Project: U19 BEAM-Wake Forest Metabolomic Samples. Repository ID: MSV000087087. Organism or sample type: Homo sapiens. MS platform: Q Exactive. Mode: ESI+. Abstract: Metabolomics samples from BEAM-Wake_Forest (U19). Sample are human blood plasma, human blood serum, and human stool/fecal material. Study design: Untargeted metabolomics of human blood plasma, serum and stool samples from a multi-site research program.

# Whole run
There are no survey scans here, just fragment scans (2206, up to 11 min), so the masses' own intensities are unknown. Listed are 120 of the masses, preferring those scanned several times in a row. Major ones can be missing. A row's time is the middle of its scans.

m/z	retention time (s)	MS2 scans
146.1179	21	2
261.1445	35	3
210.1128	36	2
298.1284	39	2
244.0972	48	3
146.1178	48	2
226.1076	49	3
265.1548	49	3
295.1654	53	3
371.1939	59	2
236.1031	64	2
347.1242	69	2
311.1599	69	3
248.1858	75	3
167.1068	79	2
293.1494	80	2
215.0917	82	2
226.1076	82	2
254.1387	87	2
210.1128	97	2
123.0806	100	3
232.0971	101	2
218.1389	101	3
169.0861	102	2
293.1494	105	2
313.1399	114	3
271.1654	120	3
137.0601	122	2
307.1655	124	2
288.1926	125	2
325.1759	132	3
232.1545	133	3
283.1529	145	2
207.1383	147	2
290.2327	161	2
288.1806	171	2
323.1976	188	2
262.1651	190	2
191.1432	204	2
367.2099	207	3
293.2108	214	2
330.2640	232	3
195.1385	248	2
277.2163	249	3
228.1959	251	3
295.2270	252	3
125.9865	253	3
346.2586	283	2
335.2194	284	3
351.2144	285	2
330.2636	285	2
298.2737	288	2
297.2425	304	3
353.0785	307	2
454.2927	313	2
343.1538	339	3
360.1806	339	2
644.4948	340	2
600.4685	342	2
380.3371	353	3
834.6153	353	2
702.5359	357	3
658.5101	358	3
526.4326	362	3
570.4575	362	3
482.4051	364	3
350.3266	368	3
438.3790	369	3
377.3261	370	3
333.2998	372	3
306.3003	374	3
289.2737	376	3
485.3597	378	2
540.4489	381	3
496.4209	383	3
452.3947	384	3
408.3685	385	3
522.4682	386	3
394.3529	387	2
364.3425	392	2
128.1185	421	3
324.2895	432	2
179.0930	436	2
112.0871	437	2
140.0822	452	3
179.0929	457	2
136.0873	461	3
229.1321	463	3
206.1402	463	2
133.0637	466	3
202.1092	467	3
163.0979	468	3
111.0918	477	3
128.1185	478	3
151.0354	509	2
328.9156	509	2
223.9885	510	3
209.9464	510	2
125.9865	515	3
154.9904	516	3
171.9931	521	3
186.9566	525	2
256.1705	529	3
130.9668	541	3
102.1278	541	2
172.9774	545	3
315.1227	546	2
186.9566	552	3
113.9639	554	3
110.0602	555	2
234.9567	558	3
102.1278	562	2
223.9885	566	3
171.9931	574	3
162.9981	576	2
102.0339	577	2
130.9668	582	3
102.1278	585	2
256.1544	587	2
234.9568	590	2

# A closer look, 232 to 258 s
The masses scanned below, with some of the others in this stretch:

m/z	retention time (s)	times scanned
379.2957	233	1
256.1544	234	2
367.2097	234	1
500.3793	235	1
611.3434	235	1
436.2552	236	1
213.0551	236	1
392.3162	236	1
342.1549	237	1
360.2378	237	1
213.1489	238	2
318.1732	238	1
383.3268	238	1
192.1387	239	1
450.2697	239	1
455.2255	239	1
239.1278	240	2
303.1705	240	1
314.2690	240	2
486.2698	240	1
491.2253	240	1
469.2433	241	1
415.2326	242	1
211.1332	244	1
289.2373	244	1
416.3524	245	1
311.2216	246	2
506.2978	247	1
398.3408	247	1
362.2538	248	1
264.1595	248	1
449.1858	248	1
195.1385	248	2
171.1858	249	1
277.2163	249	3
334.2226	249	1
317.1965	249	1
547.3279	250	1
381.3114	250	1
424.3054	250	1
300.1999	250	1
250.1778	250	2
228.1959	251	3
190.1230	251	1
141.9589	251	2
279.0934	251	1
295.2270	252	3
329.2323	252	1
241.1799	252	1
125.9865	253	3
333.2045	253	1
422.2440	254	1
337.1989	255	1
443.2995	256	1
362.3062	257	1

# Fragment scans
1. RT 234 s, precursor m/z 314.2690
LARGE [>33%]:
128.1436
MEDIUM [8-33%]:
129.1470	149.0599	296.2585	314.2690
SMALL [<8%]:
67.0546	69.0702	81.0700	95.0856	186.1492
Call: Fragments: 296.2585 C18H34NO2+, 186.1492 C10H20NO2+, 128.1436 C8H18N+, 95.0856 C7H11+, 81.0700 C6H9+, 69.0702 C5H9+. The ion is C18H36NO3+.

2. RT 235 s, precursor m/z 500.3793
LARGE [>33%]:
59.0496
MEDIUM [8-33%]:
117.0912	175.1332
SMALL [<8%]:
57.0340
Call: [M+NH4]+ of C24H50O9, probably PPG (8), CC(O)COC(C)COC(C)COC(C)COC(C)COC(C)COC(C)COC(C)CO. Likely class: Organooxygen compounds.
Chance of each structure for C24H50O9 [M+NH4]+:
  PPG (8), CC(O)COC(C)COC(C)COC(C)COC(C)COC(C)COC(C)COC(C)CO (72%)
  CC(O)COC(C)COC(C)COC(C)COCC(C)OCC(C)OCC(C)OCC(C)O (6%)
  none of these (22%)

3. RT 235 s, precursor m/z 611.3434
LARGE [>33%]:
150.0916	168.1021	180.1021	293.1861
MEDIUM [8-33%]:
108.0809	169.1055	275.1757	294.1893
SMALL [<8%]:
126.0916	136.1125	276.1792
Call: Assigned product ions: 293.1861 C16H25N2O3+, 180.1021 C10H14NO2+, 168.1021 C9H14NO2+. Best ion formula, uncertain: C33H47N4O7+. Likely class: Tetrapyrroles and derivatives.

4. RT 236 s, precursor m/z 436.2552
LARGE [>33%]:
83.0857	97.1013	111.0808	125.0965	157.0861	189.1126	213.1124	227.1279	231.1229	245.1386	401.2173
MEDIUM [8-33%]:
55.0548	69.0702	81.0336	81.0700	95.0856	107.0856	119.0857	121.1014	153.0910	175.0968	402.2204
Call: Neutral losses: H2O + NH3 to 401.2173. Best ion formula, uncertain: C20H38NO9+.

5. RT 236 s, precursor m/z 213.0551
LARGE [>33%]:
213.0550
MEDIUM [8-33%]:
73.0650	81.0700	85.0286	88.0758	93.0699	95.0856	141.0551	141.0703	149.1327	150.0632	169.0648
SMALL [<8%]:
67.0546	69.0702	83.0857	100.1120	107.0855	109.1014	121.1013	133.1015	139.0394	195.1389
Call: Neutral losses: CO2 to 169.0648. Small ions: 141.0703 C11H9+, 88.0758 C4H10NO+, 73.0650 C4H9O+.

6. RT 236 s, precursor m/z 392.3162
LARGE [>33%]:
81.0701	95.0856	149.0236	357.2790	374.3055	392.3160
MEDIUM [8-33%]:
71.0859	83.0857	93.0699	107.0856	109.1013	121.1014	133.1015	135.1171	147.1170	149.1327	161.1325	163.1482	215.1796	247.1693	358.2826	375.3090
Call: Neutral losses: H2O to 374.3055, H2O + NH3 to 357.2790. Peaks explained: 374.3055 C24H40NO2+, 357.2790 C24H37O2+, 149.0236 C8H5O3+. Tentatively CC(CCC(=O)O)C1CCC2C3C(O)CC4CC(N)CCC4(C)C3CCC12C or a related isomer (C24H41NO3, [M+H]+). Likely class: Steroids and steroid derivatives.
Chance of each structure for C24H41NO3 [M+H]+:
  CC(CCC(=O)O)C1CCC2C3C(O)CC4CC(N)CCC4(C)C3CCC12C (12%)
  CC(CCC(=O)O)C1CCC2C3CCC4CC(N)CCC4(C)C3CC(O)C12C (8%)
  none of these (80%)

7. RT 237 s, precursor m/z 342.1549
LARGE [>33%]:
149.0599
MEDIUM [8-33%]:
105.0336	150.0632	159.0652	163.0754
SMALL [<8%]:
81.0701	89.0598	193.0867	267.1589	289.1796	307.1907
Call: Likely formula C16H20O7 ([M+NH4]+, ion C16H24NO7+). Likely class: Benzene and substituted derivatives.

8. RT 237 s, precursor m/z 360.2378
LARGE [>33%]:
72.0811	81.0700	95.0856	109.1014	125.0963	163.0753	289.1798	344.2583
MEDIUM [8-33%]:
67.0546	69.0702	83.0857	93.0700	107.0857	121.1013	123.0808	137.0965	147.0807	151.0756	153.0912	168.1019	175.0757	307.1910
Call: Assigned ions: 163.0753 C10H11O2+, 81.0700 C6H9+. The ion is C18H34NO6+.

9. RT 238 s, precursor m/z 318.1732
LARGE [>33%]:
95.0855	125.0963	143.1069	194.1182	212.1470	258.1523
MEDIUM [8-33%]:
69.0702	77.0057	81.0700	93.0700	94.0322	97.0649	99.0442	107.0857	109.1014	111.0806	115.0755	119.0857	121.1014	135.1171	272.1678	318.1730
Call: Formula only (level 4): C15H27NO4S, [M+H]+.

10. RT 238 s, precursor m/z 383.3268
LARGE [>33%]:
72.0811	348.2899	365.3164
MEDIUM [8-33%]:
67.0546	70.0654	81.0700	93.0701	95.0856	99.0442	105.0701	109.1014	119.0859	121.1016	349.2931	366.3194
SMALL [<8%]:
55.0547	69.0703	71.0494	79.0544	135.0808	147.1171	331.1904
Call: Likely formula C22H42N2O3 ([M+H]+, ion C22H43N2O3+).

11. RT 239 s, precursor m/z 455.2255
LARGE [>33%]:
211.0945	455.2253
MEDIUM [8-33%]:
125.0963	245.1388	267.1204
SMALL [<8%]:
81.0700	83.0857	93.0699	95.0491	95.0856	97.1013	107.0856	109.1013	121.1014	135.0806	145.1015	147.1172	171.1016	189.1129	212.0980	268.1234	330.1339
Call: Best ion formula, uncertain: C21H36NaO9+.

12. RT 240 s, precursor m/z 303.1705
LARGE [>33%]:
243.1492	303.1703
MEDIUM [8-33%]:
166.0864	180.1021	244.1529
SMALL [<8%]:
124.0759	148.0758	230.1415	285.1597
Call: Fragment formulas: 243.1492 C15H19N2O+, 180.1021 C10H14NO2+, 166.0864 C9H12NO2+, 124.0759 C7H10NO+. The ion is C17H23N2O3+. Likely class: Tetrapyrroles and derivatives.

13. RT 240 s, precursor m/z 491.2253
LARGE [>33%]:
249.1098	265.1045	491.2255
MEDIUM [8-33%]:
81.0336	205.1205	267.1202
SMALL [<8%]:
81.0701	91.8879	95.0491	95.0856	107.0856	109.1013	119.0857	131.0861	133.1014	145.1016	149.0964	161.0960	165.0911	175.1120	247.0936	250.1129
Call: Assigned product ions: 267.1202 C12H20NaO5+, 265.1045 C12H18NaO5+, 249.1098 C12H18NaO4+, 205.1205 C11H18NaO2+. Best ion formula, uncertain: C24H36NaO9+.

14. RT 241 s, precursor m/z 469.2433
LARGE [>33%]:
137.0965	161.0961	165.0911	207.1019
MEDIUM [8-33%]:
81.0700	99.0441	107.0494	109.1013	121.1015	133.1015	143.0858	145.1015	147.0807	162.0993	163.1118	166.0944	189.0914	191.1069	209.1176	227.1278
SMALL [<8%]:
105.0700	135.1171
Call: Best ion formula, uncertain: C24H37O9+.

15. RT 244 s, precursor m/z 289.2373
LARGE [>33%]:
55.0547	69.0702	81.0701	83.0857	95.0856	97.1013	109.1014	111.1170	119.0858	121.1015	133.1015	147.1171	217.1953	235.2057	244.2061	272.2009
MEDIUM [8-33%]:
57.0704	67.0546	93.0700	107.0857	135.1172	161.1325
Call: Neutral losses: 3 H2O to 235.2057. Assigned product ions: 217.1953 C16H25+, 97.1013 C7H13+, 69.0702 C5H9+. Likely formula C16H32O4 ([M+H]+, ion C16H33O4+). Likely class: Fatty Acyls.
Chance of each structure for C16H32O4 [M+H]+:
  10,16-dihydroxyhexadecanoic acid, O=C(O)CCCCCCCCC(O)CCCCCCO (13%)
  9,16-dihydroxy-palmitic acid, O=C(O)CCCCCCCC(O)CCCCCCCO (5%)
  11,16-dihydroxyhexadecanoic acid, O=C(O)CCCCCCCCCC(O)CCCCCO (3%)
  none of these (79%)

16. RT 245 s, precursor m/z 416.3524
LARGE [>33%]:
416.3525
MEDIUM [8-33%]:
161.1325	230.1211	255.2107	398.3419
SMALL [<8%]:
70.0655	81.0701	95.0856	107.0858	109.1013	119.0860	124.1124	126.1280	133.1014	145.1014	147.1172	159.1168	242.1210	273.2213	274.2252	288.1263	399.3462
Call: Neutral losses: H2O to 398.3419. Assigned product ions: 398.3419 C27H44NO+, 273.2213 C19H29O+, 255.2107 C19H27+, 161.1325 C12H17+, 126.1280 C8H16N+, 70.0655 C4H8N+. Tentatively Tomatidine, CC1CCC2(NC1)OC1CC3C4CCC5CC(O)CCC5(C)C4CCC3(C)C1C2C (C27H45NO2, [M+H]+). Likely class: Steroids and steroid derivatives.
Chance of each structure for C27H45NO2 [M+H]+:
  Tomatidine, CC1CCC2(NC1)OC1CC3C4CCC5CC(O)CCC5(C)C4CCC3(C)C1C2C (67%)
  CC1=C(CCC(C)CN)OC2CC3C4CCC5CC(O)CCC5(C)C4CCC3(C)C12 (4%)
  COC1CCC2C(CCC3C2CCC2(C)C3CC3OC4(CCC(C)CN4)C(C)C32)C1 (3%)
  none of these (26%)

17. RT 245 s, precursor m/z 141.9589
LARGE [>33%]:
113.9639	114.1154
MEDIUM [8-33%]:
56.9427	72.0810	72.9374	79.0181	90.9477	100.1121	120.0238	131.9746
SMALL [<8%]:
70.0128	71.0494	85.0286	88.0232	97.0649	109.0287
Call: Likely inorganic or metal-containing ion.

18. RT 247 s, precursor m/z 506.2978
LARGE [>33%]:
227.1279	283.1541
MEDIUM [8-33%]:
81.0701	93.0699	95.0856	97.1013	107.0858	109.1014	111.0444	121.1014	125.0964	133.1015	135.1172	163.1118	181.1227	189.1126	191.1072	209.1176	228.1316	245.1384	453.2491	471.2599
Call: Likely formula C24H40O10 ([M+NH4]+, ion C24H44NO10+).

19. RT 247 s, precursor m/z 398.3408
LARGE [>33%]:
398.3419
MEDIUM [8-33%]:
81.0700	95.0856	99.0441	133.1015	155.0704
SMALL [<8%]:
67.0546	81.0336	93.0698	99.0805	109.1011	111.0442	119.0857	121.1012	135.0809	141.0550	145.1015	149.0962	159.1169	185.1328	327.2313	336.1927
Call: Best ion formula, uncertain: C27H44NO+. This ion alone may not settle the call.

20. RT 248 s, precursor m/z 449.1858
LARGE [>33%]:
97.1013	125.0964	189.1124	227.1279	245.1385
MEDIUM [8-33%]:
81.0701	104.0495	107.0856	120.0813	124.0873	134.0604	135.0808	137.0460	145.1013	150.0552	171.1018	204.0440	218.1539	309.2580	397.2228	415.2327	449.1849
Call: Likely formula C21H28N4O5S ([M+H]+, ion C21H29N4O5S+). This scan alone may not settle the call.

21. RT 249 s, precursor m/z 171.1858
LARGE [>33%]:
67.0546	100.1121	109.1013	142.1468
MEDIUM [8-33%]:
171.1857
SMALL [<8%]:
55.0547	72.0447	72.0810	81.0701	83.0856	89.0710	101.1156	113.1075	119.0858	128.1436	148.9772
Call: Fragment formulas: 128.1436 C8H18N+, 113.1075 C6H13N2+, 100.1121 C6H14N+, 83.0856 C6H11+, 72.0810 C4H10N+, 67.0546 C5H7+. Likely formula C10H22N2 ([M+H]+, ion C10H23N2+).

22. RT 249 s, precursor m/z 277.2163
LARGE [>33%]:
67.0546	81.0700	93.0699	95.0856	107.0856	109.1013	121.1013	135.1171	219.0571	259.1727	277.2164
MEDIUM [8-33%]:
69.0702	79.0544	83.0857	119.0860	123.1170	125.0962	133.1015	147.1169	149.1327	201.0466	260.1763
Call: Fragment formulas: 135.1171 C10H15+, 109.1013 C8H13+, 95.0856 C7H11+, 93.0699 C7H9+, 81.0700 C6H9+, 67.0546 C5H7+. The ion is C18H29O2+.

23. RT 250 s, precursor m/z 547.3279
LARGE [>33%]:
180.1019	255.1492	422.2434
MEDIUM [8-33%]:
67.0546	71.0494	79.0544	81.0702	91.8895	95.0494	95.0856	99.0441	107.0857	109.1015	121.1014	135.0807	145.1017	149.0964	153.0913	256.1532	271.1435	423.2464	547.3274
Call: Likely formula C32H42N4O4 ([M+H]+, ion C32H43N4O4+). Likely class: Tetrapyrroles and derivatives. This scan alone may not settle the call.

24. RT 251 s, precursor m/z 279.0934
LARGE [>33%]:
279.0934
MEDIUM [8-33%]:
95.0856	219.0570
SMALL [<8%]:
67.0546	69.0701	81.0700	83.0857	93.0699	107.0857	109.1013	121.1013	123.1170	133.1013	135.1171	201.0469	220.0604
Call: Neutral losses: C6H6 to 201.0469. The ion is C18H16OP+.

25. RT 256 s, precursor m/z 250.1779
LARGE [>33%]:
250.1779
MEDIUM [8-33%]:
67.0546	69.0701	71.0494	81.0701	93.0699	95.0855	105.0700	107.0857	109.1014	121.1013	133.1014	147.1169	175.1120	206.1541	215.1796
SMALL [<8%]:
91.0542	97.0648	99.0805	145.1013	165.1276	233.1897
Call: The ion is C13H25NNaO2+. This ion alone may not settle the call.

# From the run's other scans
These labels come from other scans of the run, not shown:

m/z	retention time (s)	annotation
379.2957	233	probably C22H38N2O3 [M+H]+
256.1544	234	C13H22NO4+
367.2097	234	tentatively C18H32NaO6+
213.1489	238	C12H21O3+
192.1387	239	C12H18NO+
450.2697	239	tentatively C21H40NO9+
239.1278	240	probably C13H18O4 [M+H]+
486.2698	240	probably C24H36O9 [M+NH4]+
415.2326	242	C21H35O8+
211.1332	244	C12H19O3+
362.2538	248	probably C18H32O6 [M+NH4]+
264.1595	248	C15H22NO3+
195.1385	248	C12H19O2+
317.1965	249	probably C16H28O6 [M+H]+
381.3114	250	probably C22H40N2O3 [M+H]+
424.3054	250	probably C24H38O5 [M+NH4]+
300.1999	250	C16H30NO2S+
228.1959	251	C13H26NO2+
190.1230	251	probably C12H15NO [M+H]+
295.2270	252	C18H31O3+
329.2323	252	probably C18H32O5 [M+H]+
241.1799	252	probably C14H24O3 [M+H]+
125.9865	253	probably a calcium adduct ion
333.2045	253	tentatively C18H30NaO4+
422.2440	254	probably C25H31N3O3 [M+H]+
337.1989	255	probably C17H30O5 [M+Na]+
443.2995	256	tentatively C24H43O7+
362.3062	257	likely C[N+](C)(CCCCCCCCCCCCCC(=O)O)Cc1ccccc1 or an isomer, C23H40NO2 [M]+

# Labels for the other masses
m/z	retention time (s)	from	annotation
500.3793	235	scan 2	likely PPG (8), C24H50O9 [M+NH4]+, usually a lab contaminant
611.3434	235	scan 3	tentatively C33H47N4O7+
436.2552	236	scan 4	tentatively C20H38NO9+
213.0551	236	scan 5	no label
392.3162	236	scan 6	tentatively CC(CCC(=O)O)C1CCC2C3C(O)CC4CC(N)CCC4(C)C3CCC12C or an isomer, C24H41NO3 [M+H]+
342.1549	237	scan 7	probably C16H20O7 [M+NH4]+
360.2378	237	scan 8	C18H34NO6+
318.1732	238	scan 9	probably C15H27NO4S [M+H]+
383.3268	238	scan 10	probably C22H42N2O3 [M+H]+
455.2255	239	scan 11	tentatively C21H36NaO9+
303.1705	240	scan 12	C17H23N2O3+
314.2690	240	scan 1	C18H36NO3+
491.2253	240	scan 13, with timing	probably [M+Na]+ of the molecule that gives 486.2698 (C24H36O9)
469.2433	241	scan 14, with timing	probably [M+H]+ of the molecule that gives 486.2698 (C24H36O9)
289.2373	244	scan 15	probably C16H32O4 [M+H]+
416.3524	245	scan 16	tentatively Tomatidine, C27H45NO2 [M+H]+
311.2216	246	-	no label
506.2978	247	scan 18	probably C24H40O10 [M+NH4]+
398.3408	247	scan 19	tentatively C27H44NO+
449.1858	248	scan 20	probably C21H28N4O5S [M+H]+
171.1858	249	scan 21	probably C10H22N2 [M+H]+
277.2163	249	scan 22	C18H29O2+
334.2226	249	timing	probably [M+NH4]+ of the molecule that gives 317.1965 (C16H28O6)
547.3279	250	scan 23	probably C32H42N4O4 [M+H]+
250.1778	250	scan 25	probably C13H25NNaO2+
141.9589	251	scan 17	probably an inorganic or metal-containing ion
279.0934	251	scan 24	probably C18H16OP+

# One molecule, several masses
- At 240 s, 3 masses probably come from one molecule, C24H36O9: 486.2698 [M+NH4]+, 469.2433 [M+H]+ and 491.2253 [M+Na]+.
- At 249 s, 2 masses probably come from one molecule, C16H28O6: 317.1965 [M+H]+ and 334.2226 [M+NH4]+.